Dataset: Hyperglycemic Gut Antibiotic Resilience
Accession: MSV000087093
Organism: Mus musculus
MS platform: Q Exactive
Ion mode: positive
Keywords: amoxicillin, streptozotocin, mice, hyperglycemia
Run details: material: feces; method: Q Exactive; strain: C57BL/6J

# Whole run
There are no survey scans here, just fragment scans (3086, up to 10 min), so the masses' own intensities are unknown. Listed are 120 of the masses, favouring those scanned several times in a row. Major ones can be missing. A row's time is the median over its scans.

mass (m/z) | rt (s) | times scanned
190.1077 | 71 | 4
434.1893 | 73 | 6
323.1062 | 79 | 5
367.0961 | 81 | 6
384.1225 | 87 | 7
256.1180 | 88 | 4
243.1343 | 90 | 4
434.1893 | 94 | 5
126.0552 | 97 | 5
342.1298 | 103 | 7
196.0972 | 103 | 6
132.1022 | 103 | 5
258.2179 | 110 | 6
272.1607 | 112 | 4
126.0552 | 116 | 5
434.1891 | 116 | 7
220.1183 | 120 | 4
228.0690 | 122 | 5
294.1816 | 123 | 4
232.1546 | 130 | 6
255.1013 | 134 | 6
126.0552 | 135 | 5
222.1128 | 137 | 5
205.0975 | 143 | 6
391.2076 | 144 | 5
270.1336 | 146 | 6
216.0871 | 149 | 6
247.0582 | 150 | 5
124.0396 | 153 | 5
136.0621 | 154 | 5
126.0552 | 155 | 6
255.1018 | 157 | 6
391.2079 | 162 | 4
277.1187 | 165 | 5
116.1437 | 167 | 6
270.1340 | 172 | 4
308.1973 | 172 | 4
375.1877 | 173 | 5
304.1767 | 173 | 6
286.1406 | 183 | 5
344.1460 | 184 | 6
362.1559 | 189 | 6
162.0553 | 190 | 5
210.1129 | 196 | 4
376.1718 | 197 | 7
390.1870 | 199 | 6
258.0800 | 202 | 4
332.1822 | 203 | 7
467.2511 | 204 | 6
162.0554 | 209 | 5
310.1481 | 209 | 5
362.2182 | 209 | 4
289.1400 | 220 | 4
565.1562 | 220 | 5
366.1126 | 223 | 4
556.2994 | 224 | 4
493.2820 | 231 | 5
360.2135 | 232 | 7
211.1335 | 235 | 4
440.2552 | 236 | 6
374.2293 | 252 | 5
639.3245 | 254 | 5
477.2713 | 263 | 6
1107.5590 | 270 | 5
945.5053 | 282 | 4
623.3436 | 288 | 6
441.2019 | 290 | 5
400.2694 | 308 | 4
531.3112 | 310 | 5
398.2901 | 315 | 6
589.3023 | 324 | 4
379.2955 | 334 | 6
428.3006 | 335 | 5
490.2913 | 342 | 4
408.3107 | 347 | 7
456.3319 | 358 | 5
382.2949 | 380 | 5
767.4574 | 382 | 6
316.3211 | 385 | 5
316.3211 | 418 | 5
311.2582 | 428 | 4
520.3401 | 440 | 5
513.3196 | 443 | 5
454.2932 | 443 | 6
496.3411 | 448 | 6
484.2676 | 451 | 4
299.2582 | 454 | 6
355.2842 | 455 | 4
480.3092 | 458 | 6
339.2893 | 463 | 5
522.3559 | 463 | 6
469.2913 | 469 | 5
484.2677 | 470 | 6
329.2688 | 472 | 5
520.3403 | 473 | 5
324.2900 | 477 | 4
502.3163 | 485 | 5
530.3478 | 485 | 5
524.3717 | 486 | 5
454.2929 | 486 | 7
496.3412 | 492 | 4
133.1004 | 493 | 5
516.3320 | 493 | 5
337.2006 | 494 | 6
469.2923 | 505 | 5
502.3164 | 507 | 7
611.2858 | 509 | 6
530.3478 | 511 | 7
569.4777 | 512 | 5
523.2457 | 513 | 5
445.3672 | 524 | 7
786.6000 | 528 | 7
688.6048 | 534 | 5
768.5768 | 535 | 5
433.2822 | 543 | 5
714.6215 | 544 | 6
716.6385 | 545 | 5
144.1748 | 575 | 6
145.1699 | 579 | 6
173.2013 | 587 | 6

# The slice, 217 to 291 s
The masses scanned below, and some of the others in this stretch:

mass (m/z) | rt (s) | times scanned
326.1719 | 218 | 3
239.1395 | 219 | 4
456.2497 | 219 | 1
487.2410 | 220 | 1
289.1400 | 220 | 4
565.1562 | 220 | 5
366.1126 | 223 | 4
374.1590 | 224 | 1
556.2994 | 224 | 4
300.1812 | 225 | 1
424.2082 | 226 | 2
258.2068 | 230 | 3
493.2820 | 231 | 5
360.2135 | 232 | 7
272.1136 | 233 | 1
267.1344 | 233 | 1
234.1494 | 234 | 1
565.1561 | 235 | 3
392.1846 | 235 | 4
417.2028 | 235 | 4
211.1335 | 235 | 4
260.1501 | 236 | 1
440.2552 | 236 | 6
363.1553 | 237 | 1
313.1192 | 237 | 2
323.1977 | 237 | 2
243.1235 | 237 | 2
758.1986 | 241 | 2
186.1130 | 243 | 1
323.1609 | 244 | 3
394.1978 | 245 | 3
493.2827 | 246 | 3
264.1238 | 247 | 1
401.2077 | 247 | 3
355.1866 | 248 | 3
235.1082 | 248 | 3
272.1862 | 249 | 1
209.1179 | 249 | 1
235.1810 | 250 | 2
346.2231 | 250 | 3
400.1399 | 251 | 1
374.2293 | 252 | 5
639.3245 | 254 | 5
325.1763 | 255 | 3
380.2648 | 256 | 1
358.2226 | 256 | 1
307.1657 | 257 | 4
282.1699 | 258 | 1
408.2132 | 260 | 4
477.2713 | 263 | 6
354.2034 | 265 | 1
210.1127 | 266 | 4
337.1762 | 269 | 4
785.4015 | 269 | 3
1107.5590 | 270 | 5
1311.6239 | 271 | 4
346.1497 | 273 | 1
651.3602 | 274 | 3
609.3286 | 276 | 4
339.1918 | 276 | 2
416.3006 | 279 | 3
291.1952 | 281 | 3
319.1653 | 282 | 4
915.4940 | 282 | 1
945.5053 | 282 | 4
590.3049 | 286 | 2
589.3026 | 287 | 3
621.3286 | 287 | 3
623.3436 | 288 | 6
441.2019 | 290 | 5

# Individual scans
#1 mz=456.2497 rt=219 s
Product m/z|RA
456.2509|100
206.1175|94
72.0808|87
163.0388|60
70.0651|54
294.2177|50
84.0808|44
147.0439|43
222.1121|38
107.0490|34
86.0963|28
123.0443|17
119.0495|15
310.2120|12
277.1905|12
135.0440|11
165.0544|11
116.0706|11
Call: Likely formula C25H33N3O5 ([M+H]+, ion C25H34N3O5+).
Peak formulas, by exact mass: m/z 456.2509 precursor; m/z 310.2120 C16H28N3O3+; m/z 294.2177 C16H28N3O2+; m/z 277.1905 C16H25N2O2+; m/z 222.1121 C12H16NO3+; m/z 206.1175 C12H16NO2+; m/z 165.0544 C9H9O3+; m/z 163.0388 C9H7O3+; m/z 147.0439 C9H7O2+; m/z 135.0440 C8H7O2+; m/z 123.0443 C7H7O2+; m/z 119.0495 C8H7O+; m/z 116.0706 C5H10NO2+; m/z 107.0490 C7H7O+; m/z 86.0963 C5H12N+; m/z 84.0808 C5H10N+; m/z 72.0808 C4H10N+; m/z 70.0651 C4H8N+
Chance of each structure for C25H33N3O5 [M+H]+: NCCCCN(CCCNC(=O)CCc1ccc(O)cc1)C(=O)C=Cc1ccc(O)c(O)c1 (in silico) 12%; O=C(C=Cc1ccc(O)c(O)c1)NCCCCNCCCNC(=O)CCc1ccc(O)cc1 (in silico) 5%; something else 83%

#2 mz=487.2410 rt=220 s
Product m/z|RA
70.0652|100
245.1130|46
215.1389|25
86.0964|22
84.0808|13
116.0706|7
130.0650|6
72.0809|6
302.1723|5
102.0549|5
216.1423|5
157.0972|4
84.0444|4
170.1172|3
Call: Likely formula C21H34N4O9 ([M+H]+, ion C21H35N4O9+). Class: Polypeptides.
Peak formulas, by exact mass: m/z 245.1130 C10H17N2O5+; m/z 215.1389 C10H19N2O3+; m/z 130.0650 C9H8N+; m/z 116.0706 C5H10NO2+; m/z 102.0549 C4H8NO2+; m/z 86.0964 C5H12N+; m/z 84.0808 C5H10N+; m/z 72.0809 C4H10N+; m/z 70.0652 C4H8N+
Chance of each structure for C21H34N4O9 [M+H]+: CC(C)CC(N)C(=O)NC(CCC(=O)O)C(=O)N1CCCC1C(=O)NC(CCC(=O)O)C(=O)O (in silico) 7%; CCC(C)C(N)C(=O)NC(CCC(=O)O)C(=O)N1CCCC1C(=O)NC(CCC(=O)O)C(=O)O (in silico) 5%; something else 88%

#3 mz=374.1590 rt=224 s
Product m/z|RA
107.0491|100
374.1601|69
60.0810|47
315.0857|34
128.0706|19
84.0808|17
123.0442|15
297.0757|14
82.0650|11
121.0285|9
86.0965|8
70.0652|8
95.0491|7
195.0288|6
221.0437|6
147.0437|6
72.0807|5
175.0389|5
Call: Composition C20H24NO6+; not identified further.
Peak formulas, by exact mass: m/z 374.1601 precursor; m/z 315.0857 C17H15O6+ loss of C3H9N; m/z 297.0757 C17H13O5+; m/z 221.0437 C11H9O5+; m/z 195.0288 C9H7O5+; m/z 175.0389 C10H7O3+; m/z 147.0437 C9H7O2+; m/z 128.0706 C6H10NO2+; m/z 123.0442 C7H7O2+; m/z 121.0285 C7H5O2+; m/z 107.0491 C7H7O+; m/z 95.0491 C6H7O+; m/z 86.0965 C5H12N+; m/z 84.0808 C5H10N+; m/z 82.0650 C5H8N+; m/z 72.0807 C4H10N+; m/z 70.0652 C4H8N+; m/z 60.0810 C3H10N+

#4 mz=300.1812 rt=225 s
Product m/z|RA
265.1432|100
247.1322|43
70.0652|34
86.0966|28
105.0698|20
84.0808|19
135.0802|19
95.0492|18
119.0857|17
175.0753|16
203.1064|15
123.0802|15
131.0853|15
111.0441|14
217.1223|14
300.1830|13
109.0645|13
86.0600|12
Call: Composition C15H26NO5+; not identified further.
Peak formulas, by exact mass: m/z 300.1830 precursor; m/z 265.1432 C15H21O4+ loss of H2O + NH3; m/z 247.1322 C15H19O3+ loss of 2 H2O + NH3; m/z 217.1223 C14H17O2+; m/z 203.1064 C13H15O2+; m/z 135.0802 C9H11O+; m/z 131.0853 C10H11+; m/z 123.0802 C8H11O+; m/z 119.0857 C9H11+; m/z 111.0441 C6H7O2+; m/z 109.0645 C7H9O+; m/z 105.0698 C8H9+; m/z 95.0492 C6H7O+

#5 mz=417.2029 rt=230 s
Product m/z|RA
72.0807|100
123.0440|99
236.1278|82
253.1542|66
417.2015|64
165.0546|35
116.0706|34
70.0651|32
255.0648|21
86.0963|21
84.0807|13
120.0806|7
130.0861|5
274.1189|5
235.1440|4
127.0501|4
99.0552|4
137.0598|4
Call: Likely formula C22H28N2O6 ([M+H]+, ion C22H29N2O6+). Class: Phenols.
Peak formulas, by exact mass: m/z 417.2015 precursor; m/z 255.0648 C15H11O4+; m/z 253.1542 C13H21N2O3+; m/z 236.1278 C13H18NO3+; m/z 235.1440 C13H19N2O2+; m/z 165.0546 C9H9O3+; m/z 130.0861 C6H12NO2+; m/z 127.0501 C5H7N2O2+; m/z 123.0440 C7H7O2+; m/z 120.0806 C8H10N+; m/z 116.0706 C5H10NO2+; m/z 99.0552 C4H7N2O+; m/z 86.0963 C5H12N+; m/z 84.0807 C5H10N+; m/z 72.0807 C4H10N+; m/z 70.0651 C4H8N+
Chance of each structure for C22H28N2O6 [M+H]+: O=C(CCc1ccc(O)c(O)c1)NCCCCNC(=O)CCc1ccc(O)c(O)c1 (in silico) 20%; O=C(CCc1ccc(O)cc1O)NCCCCNC(=O)CCc1ccc(O)cc1O 4%; something else 76%

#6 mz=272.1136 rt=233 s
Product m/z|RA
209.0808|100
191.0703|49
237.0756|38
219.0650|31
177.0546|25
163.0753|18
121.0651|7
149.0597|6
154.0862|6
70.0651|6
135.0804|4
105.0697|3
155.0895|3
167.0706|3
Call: Likely formula C12H14O6 ([M+NH4]+, ion C12H18NO6+).
Peak formulas, by exact mass: m/z 237.0756 C12H13O5+ loss of H2O + NH3; m/z 219.0650 C12H11O4+ loss of 2 H2O + NH3; m/z 209.0808 C11H13O4+ loss of CH5NO2; m/z 191.0703 C11H11O3+; m/z 177.0546 C10H9O3+; m/z 163.0753 C10H11O2+; m/z 154.0862 C8H12NO2+; m/z 149.0597 C9H9O2+; m/z 121.0651 C8H9O+
Chance of each structure for C12H14O6 [M+NH4]+: COc1ccc(C(O)C(=O)O)cc1CCC(=O)O 9%; COc1cc(CCC(=O)O)ccc1C(O)C(=O)O 3%; COc1cc(CCC(=O)O)cc(C(O)C(=O)O)c1 3%; something else 85%

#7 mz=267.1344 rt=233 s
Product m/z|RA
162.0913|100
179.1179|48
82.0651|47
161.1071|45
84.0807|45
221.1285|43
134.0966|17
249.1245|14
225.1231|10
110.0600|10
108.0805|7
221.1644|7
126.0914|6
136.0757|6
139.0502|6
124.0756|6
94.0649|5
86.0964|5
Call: Likely formula C13H18N2O4 ([M+H]+, ion C13H19N2O4+).
Peak formulas, by exact mass: m/z 225.1231 C11H17N2O3+ loss of C2H2O; m/z 221.1285 C12H17N2O2+ loss of CH2O2; m/z 179.1179 C10H15N2O+ loss of C3H4O3; m/z 162.0913 C10H12NO+; m/z 161.1071 C10H13N2+; m/z 139.0502 C6H7N2O2+; m/z 136.0757 C8H10NO+; m/z 134.0966 C9H12N+; m/z 126.0914 C7H12NO+; m/z 124.0756 C7H10NO+; m/z 110.0600 C6H8NO+; m/z 108.0805 C7H10N+; m/z 94.0649 C6H8N+; m/z 86.0964 C5H12N+; m/z 84.0807 C5H10N+; m/z 82.0651 C5H8N+
Chance of each structure for C13H18N2O4 [M+H]+: CC(=O)NC(CCCCn1cccc1C=O)C(=O)O (in silico) 19%; something else 81%

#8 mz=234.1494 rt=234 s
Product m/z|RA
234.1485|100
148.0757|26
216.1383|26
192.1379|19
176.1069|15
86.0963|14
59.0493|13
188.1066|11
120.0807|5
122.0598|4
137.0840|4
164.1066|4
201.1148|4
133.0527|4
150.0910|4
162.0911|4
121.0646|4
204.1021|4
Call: Composition C14H20NO2+; not identified further.
Peak formulas, by exact mass: m/z 234.1485 precursor; m/z 216.1383 C14H18NO+ loss of H2O; m/z 204.1021 C12H14NO2+ loss of C2H6; m/z 201.1148 C13H15NO+•; m/z 192.1379 C12H18NO+ loss of C2H2O; m/z 188.1066 C12H14NO+ loss of C2H6O; m/z 176.1069 C11H14NO+ loss of C3H6O; m/z 164.1066 C10H14NO+ loss of C4H6O; m/z 162.0911 C10H12NO+ loss of C4H8O; m/z 150.0910 C9H12NO+ loss of C5H8O; m/z 148.0757 C9H10NO+ loss of C5H10O; m/z 137.0840 C8H11NO+•; m/z 133.0527 C8H7NO+•; m/z 122.0598 C7H8NO+; m/z 121.0646 C8H9O+; m/z 120.0807 C8H10N+; m/z 86.0963 C5H12N+; m/z 59.0493 C3H7O+

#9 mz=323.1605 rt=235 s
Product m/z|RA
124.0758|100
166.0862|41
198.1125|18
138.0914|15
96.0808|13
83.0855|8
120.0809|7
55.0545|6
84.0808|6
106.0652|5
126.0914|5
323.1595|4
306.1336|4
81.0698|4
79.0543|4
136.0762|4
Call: Best ion formula, uncertain: C16H23N2O5+. This ion alone may not settle the call.
Peak formulas, by exact mass: m/z 323.1595 precursor; m/z 198.1125 C10H16NO3+; m/z 166.0862 C9H12NO2+; m/z 138.0914 C8H12NO+; m/z 126.0914 C7H12NO+; m/z 124.0758 C7H10NO+; m/z 120.0809 C8H10N+; m/z 106.0652 C7H8N+; m/z 96.0808 C6H10N+; m/z 84.0808 C5H10N+; m/z 83.0855 C6H11+; m/z 55.0545 C4H7+

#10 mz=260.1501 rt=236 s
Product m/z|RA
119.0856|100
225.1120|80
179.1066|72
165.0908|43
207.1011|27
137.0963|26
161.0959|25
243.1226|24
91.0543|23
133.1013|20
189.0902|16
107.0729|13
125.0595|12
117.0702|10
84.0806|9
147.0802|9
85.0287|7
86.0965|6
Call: Likely formula C12H18O5 ([M+NH4]+, ion C12H22NO5+).
Peak formulas, by exact mass: m/z 243.1226 C12H19O5+ loss of NH3; m/z 225.1120 C12H17O4+ loss of H2O + NH3; m/z 207.1011 C12H15O3+ loss of 2 H2O + NH3; m/z 189.0902 C12H13O2+; m/z 179.1066 C11H15O2+; m/z 165.0908 C10H13O2+; m/z 161.0959 C11H13O+; m/z 147.0802 C10H11O+; m/z 137.0963 C9H13O+; m/z 133.1013 C10H13+; m/z 125.0595 C7H9O2+; m/z 119.0856 C9H11+; m/z 117.0702 C9H9+; m/z 91.0543 C7H7+; m/z 85.0287 C4H5O2+

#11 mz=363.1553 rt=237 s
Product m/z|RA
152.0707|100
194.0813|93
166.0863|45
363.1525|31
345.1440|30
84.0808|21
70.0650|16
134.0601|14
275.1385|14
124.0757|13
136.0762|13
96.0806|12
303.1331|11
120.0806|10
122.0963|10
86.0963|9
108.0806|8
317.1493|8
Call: Likely formula C18H22N2O6 ([M+H]+, ion C18H23N2O6+).
Peak formulas, by exact mass: m/z 363.1525 precursor; m/z 345.1440 C18H21N2O5+ loss of H2O; m/z 317.1493 C17H21N2O4+ loss of CH2O2; m/z 303.1331 C16H19N2O4+ loss of C2H4O2; m/z 275.1385 C15H19N2O3+ loss of C3H4O3; m/z 194.0813 C10H12NO3+; m/z 166.0863 C9H12NO2+; m/z 152.0707 C8H10NO2+; m/z 136.0762 C8H10NO+; m/z 134.0601 C8H8NO+; m/z 124.0757 C7H10NO+; m/z 122.0963 C8H12N+; m/z 120.0806 C8H10N+; m/z 108.0806 C7H10N+; m/z 96.0806 C6H10N+; m/z 86.0963 C5H12N+; m/z 84.0808 C5H10N+; m/z 70.0650 C4H8N+

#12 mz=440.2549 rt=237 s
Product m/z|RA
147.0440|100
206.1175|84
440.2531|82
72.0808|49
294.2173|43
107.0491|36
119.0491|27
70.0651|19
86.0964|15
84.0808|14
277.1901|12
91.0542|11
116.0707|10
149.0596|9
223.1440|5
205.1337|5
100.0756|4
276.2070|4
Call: Likely formula C25H33N3O4 ([M+H]+, ion C25H34N3O4+).
Peak formulas, by exact mass: m/z 440.2531 precursor; m/z 294.2173 C16H28N3O2+; m/z 277.1901 C16H25N2O2+; m/z 276.2070 C16H26N3O+; m/z 223.1440 C12H19N2O2+; m/z 206.1175 C12H16NO2+; m/z 205.1337 C12H17N2O+; m/z 149.0596 C9H9O2+; m/z 147.0440 C9H7O2+; m/z 119.0491 C8H7O+; m/z 116.0707 C5H10NO2+; m/z 107.0491 C7H7O+; m/z 100.0756 C5H10NO+; m/z 91.0542 C7H7+; m/z 86.0964 C5H12N+; m/z 84.0808 C5H10N+; m/z 72.0808 C4H10N+; m/z 70.0651 C4H8N+
Chance of each structure for C25H33N3O4 [M+H]+: O=C(C=Cc1ccc(O)cc1)NCCCCNCCCNC(=O)CCc1ccc(O)cc1 (in silico) 6%; NCCCCN(CCCNC(=O)CCc1ccc(O)cc1)C(=O)C=Cc1ccc(O)cc1 (in silico) 4%; something else 90%

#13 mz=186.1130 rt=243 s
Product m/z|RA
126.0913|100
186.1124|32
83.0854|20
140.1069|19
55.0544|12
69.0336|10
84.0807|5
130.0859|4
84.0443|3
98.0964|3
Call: Level 3: related to the [M+H]+ ion of Levetiracetam acid, CCC(C(=O)O)N1CCCC1=O, with +CH2 (+14.0157 Da). (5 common, 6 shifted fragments) So [M+H]+ of C9H15NO3. The link is tentative.
Peak formulas, by exact mass: m/z 186.1124 precursor; m/z 140.1069 C8H14NO+ loss of CH2O2; m/z 126.0913 C7H12NO+ loss of C2H4O2; m/z 98.0964 C6H12N+ loss of C3H4O3; m/z 84.0807 C5H10N+; m/z 83.0854 C6H11+; m/z 69.0336 C4H5O+; m/z 55.0544 C4H7+

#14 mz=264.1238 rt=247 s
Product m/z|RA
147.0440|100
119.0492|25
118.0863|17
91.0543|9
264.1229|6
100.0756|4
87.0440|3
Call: Likely formula C14H17NO4 ([M+H]+, ion C14H18NO4+).
Peak formulas, by exact mass: m/z 264.1229 precursor; m/z 147.0440 C9H7O2+; m/z 119.0492 C8H7O+; m/z 118.0863 C5H12NO2+; m/z 91.0543 C7H7+
Chance of each structure for C14H17NO4 [M+H]+: CN(CCCC(=O)O)C(=O)C=Cc1ccc(O)cc1 24%; something else 76%

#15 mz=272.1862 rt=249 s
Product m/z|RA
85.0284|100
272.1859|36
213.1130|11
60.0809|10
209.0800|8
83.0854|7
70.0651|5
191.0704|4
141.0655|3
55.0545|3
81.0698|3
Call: Fragments are those of a acylcarnitine. Mass fits CAR 7:1, C14H25NO4, as [M+H]+. The chain is known only by its carbons and double bonds.
Peak formulas, by exact mass: m/z 272.1859 precursor; m/z 213.1130 C11H17O4+ loss of C3H9N; m/z 85.0284 C4H5O2+; m/z 83.0854 C6H11+; m/z 70.0651 C4H8N+; m/z 60.0809 C3H10N+

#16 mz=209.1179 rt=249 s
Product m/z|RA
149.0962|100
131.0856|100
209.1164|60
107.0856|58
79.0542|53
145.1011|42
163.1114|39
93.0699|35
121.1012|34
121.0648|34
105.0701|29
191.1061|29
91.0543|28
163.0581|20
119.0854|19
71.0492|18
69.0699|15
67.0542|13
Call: Composition C12H17O3+; not identified further.
Peak formulas, by exact mass: m/z 209.1164 precursor; m/z 191.1061 C12H15O2+ loss of H2O; m/z 163.1114 C11H15O+ loss of CH2O2; m/z 149.0962 C10H13O+ loss of C2H4O2; m/z 145.1011 C11H13+ loss of CH2O2 + H2O; m/z 131.0856 C10H11+ loss of C2H6O3; m/z 121.1012 C9H13+ loss of C3H4O3; m/z 121.0648 C8H9O+ loss of C4H8O2; m/z 119.0854 C9H11+ loss of C3H6O3; m/z 107.0856 C8H11+; m/z 105.0701 C8H9+; m/z 93.0699 C7H9+; m/z 91.0543 C7H7+; m/z 79.0542 C6H7+; m/z 71.0492 C4H7O+; m/z 69.0699 C5H9+; m/z 67.0542 C5H7+

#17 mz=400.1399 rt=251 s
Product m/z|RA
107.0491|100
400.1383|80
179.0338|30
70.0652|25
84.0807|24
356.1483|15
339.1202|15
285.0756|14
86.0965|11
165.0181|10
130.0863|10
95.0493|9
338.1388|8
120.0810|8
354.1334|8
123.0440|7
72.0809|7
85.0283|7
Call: Likely formula C21H21NO7 ([M+H]+, ion C21H22NO7+).
Peak formulas, by exact mass: m/z 400.1383 precursor; m/z 356.1483 C20H22NO5+ loss of CO2; m/z 354.1334 C20H20NO5+ loss of CH2O2; m/z 338.1388 C20H20NO4+ loss of CH2O3; m/z 285.0756 C16H13O5+; m/z 179.0338 C9H7O4+; m/z 165.0181 C8H5O4+; m/z 130.0863 C6H12NO2+; m/z 123.0440 C7H7O2+; m/z 120.0810 C8H10N+; m/z 107.0491 C7H7O+; m/z 95.0493 C6H7O+; m/z 86.0965 C5H12N+; m/z 85.0283 C4H5O2+; m/z 84.0807 C5H10N+; m/z 72.0809 C4H10N+; m/z 70.0652 C4H8N+

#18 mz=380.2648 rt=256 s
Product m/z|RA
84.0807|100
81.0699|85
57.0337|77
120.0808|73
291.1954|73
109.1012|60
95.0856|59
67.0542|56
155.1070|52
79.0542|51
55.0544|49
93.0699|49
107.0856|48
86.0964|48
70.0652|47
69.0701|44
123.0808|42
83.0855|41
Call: Composition C18H38NO7+; not identified further.
Peak formulas, by exact mass: m/z 291.1954 C18H27O3+; m/z 155.1070 C9H15O2+; m/z 123.0808 C8H11O+; m/z 109.1012 C8H13+; m/z 107.0856 C8H11+; m/z 95.0856 C7H11+; m/z 93.0699 C7H9+; m/z 83.0855 C6H11+; m/z 81.0699 C6H9+; m/z 79.0542 C6H7+; m/z 69.0701 C5H9+; m/z 67.0542 C5H7+; m/z 57.0337 C3H5O+; m/z 55.0544 C4H7+

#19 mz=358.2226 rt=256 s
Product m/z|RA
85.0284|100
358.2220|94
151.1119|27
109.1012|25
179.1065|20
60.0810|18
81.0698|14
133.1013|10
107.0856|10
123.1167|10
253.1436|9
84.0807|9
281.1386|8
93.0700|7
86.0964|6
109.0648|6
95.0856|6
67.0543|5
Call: [M+H]+ of CAR 11:2;O2, C18H31NO6 (rule-based lipid annotation).
Peak formulas, by exact mass: m/z 358.2220 precursor; m/z 281.1386 C15H21O5+; m/z 253.1436 C14H21O4+; m/z 179.1065 C11H15O2+; m/z 151.1119 C10H15O+; m/z 133.1013 C10H13+; m/z 123.1167 C9H15+; m/z 109.1012 C8H13+; m/z 109.0648 C7H9O+; m/z 107.0856 C8H11+; m/z 95.0856 C7H11+; m/z 93.0700 C7H9+; m/z 86.0964 C5H12N+; m/z 85.0284 C4H5O2+; m/z 84.0807 C5H10N+; m/z 81.0698 C6H9+; m/z 67.0543 C5H7+; m/z 60.0810 C3H10N+

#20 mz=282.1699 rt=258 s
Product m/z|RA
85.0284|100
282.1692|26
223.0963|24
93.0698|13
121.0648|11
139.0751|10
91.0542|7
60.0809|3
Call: Level 3: related to CAR 8:1, with -H4 (-4.0313 Da). 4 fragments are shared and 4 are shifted. Ion C15H24NO4+, neutral C15H23NO4. Reads as four fewer hydrogens (two more double bonds or rings). The formula is firmer than the structure.
Peak formulas, by exact mass: m/z 282.1692 precursor; m/z 223.0963 C12H15O4+ loss of C3H9N; m/z 139.0751 C8H11O2+; m/z 121.0648 C8H9O+; m/z 93.0698 C7H9+; m/z 85.0284 C4H5O2+; m/z 60.0809 C3H10N+

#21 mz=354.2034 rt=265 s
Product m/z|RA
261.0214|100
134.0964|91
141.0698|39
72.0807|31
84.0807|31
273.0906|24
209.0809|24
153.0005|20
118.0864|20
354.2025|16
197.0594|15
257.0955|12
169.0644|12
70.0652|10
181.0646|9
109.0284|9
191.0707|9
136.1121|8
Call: Low-mass fragments fit 141.0698 C11H9+, 136.1121 C9H14N+, 134.0964 C9H12N+, 118.0864 C5H12NO2+, 109.0284 C6H5O2+, 84.0807 C5H10N+, 72.0807 C4H10N+, 70.0652 C4H8N+. Possible markers: 84.0807 (lysine or pipecolate immonium).

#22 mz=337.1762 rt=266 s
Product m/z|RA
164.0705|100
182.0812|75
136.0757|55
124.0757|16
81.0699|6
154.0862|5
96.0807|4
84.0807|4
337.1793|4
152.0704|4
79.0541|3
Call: Best ion formula, uncertain: C17H25N2O5+. This ion alone may not settle the call.
Peak formulas, by exact mass: m/z 337.1793 precursor; m/z 182.0812 C9H12NO3+; m/z 164.0705 C9H10NO2+; m/z 154.0862 C8H12NO2+; m/z 136.0757 C8H10NO+; m/z 124.0757 C7H10NO+; m/z 96.0807 C6H10N+; m/z 81.0699 C6H9+

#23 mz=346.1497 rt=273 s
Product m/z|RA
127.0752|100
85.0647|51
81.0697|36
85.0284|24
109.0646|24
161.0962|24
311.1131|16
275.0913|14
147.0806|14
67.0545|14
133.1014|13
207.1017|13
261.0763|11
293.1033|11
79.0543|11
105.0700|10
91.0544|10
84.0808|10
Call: Likely formula C15H20O8 ([M+NH4]+, ion C15H24NO8+).
Peak formulas, by exact mass: m/z 311.1131 C15H19O7+ loss of H2O + NH3; m/z 275.0913 C15H15O5+; m/z 261.0763 C14H13O5+; m/z 207.1017 C12H15O3+; m/z 161.0962 C11H13O+; m/z 147.0806 C10H11O+; m/z 133.1014 C10H13+; m/z 127.0752 C7H11O2+; m/z 109.0646 C7H9O+; m/z 105.0700 C8H9+; m/z 91.0544 C7H7+; m/z 85.0647 C5H9O+; m/z 85.0284 C4H5O2+; m/z 81.0697 C6H9+; m/z 79.0543 C6H7+; m/z 67.0545 C5H7+

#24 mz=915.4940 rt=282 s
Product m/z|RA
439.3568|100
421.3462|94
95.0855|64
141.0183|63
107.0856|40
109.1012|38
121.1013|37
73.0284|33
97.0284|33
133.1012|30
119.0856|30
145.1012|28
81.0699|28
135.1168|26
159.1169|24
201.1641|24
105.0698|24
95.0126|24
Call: Composition C46H75O18+; not identified further.
Peak formulas, by exact mass: m/z 439.3568 C30H47O2+; m/z 421.3462 C30H45O+; m/z 201.1641 C15H21+; m/z 159.1169 C12H15+; m/z 145.1012 C11H13+; m/z 141.0183 C6H5O4+; m/z 135.1168 C10H15+; m/z 133.1012 C10H13+; m/z 121.1013 C9H13+; m/z 119.0856 C9H11+; m/z 109.1012 C8H13+; m/z 107.0856 C8H11+; m/z 105.0698 C8H9+; m/z 97.0284 C5H5O2+; m/z 95.0855 C7H11+; m/z 95.0126 C5H3O2+; m/z 81.0699 C6H9+; m/z 73.0284 C3H5O2+

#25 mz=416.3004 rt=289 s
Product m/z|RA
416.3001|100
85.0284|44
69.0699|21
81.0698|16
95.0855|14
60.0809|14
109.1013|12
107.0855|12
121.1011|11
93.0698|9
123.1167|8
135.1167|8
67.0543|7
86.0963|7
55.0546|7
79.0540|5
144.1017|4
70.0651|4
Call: acylcarnitine; CAR 15:1;O2; C22H41NO6; [M+H]+.
Peak formulas, by exact mass: m/z 416.3001 precursor; m/z 144.1017 C7H14NO2+; m/z 135.1167 C10H15+; m/z 123.1167 C9H15+; m/z 121.1011 C9H13+; m/z 109.1013 C8H13+; m/z 107.0855 C8H11+; m/z 95.0855 C7H11+; m/z 93.0698 C7H9+; m/z 86.0963 C5H12N+; m/z 85.0284 C4H5O2+; m/z 81.0698 C6H9+; m/z 79.0540 C6H7+; m/z 70.0651 C4H8N+; m/z 69.0699 C5H9+; m/z 67.0543 C5H7+; m/z 60.0809 C3H10N+; m/z 55.0546 C4H7+

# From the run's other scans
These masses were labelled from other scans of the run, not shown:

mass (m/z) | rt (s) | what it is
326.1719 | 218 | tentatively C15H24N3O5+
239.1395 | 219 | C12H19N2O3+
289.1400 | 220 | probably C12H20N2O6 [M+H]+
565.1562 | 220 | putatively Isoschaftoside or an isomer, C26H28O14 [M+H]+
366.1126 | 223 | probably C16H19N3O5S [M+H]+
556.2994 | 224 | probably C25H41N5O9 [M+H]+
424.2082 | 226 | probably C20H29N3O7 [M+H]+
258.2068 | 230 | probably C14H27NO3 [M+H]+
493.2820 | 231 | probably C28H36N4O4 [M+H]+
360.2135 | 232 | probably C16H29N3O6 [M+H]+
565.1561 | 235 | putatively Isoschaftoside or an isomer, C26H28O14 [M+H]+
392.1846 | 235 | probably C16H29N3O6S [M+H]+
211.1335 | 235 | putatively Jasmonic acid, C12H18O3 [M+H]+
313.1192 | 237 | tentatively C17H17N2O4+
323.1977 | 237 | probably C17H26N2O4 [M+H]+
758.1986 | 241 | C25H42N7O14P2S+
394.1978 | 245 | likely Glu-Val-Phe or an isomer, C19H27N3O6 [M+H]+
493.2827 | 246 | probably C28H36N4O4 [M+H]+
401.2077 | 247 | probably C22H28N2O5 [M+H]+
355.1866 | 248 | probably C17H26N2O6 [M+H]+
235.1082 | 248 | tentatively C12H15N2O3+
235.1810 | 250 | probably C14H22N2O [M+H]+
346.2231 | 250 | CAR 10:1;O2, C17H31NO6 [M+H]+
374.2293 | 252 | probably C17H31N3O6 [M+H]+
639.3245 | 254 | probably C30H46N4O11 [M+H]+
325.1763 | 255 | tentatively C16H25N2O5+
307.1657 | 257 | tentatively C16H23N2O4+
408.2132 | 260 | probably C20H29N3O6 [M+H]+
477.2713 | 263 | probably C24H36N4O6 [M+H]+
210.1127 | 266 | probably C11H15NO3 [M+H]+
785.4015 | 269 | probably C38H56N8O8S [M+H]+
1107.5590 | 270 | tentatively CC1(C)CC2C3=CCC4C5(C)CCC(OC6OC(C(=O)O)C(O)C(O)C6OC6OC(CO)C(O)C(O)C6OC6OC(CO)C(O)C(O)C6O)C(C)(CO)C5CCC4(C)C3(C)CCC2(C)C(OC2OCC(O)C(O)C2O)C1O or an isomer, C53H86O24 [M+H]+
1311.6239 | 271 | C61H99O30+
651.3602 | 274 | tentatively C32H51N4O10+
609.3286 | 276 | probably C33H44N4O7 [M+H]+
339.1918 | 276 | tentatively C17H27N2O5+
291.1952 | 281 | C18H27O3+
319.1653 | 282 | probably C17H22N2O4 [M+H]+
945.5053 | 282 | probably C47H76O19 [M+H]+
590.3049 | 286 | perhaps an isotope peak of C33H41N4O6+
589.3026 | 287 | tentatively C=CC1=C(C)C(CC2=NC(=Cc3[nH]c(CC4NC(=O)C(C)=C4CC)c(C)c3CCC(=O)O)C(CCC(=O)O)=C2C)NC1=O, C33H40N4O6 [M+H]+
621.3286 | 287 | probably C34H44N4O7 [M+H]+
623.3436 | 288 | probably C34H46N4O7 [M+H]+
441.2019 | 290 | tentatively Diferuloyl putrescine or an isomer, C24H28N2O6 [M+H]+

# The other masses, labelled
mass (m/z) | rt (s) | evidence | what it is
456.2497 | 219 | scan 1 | probably C25H33N3O5 [M+H]+
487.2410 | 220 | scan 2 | probably C21H34N4O9 [M+H]+
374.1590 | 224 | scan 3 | C20H24NO6+
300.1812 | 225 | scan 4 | C15H26NO5+
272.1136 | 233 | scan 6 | probably C12H14O6 [M+NH4]+
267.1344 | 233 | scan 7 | probably C13H18N2O4 [M+H]+
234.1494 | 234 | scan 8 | C14H20NO2+
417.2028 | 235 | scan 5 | probably C22H28N2O6 [M+H]+
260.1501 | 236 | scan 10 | probably C12H18O5 [M+NH4]+
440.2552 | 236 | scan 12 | probably C25H33N3O4 [M+H]+
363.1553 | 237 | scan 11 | probably C18H22N2O6 [M+H]+
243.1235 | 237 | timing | probably [M+H]+ of the molecule that gives 260.1501 (C12H18O5)
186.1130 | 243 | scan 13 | probably C9H15NO3 [M+H]+
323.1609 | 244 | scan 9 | tentatively C16H23N2O5+
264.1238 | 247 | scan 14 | probably C14H17NO4 [M+H]+
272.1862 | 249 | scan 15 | CAR 7:1, C14H25NO4 [M+H]+
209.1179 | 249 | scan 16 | C12H17O3+
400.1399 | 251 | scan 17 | probably C21H21NO7 [M+H]+
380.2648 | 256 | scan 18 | C18H38NO7+
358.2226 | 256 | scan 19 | CAR 11:2;O2, C18H31NO6 [M+H]+
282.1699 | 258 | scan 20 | C15H24NO4+
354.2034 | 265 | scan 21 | unknown
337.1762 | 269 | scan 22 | tentatively C17H25N2O5+
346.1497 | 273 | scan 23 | probably C15H20O8 [M+NH4]+
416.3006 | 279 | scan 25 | CAR 15:1;O2, C22H41NO6 [M+H]+
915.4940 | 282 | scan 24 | C46H75O18+

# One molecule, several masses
- At 236 s, 2 masses probably come from one molecule, C12H18O5: 260.1501 [M+NH4]+ and 243.1235 [M+H]+.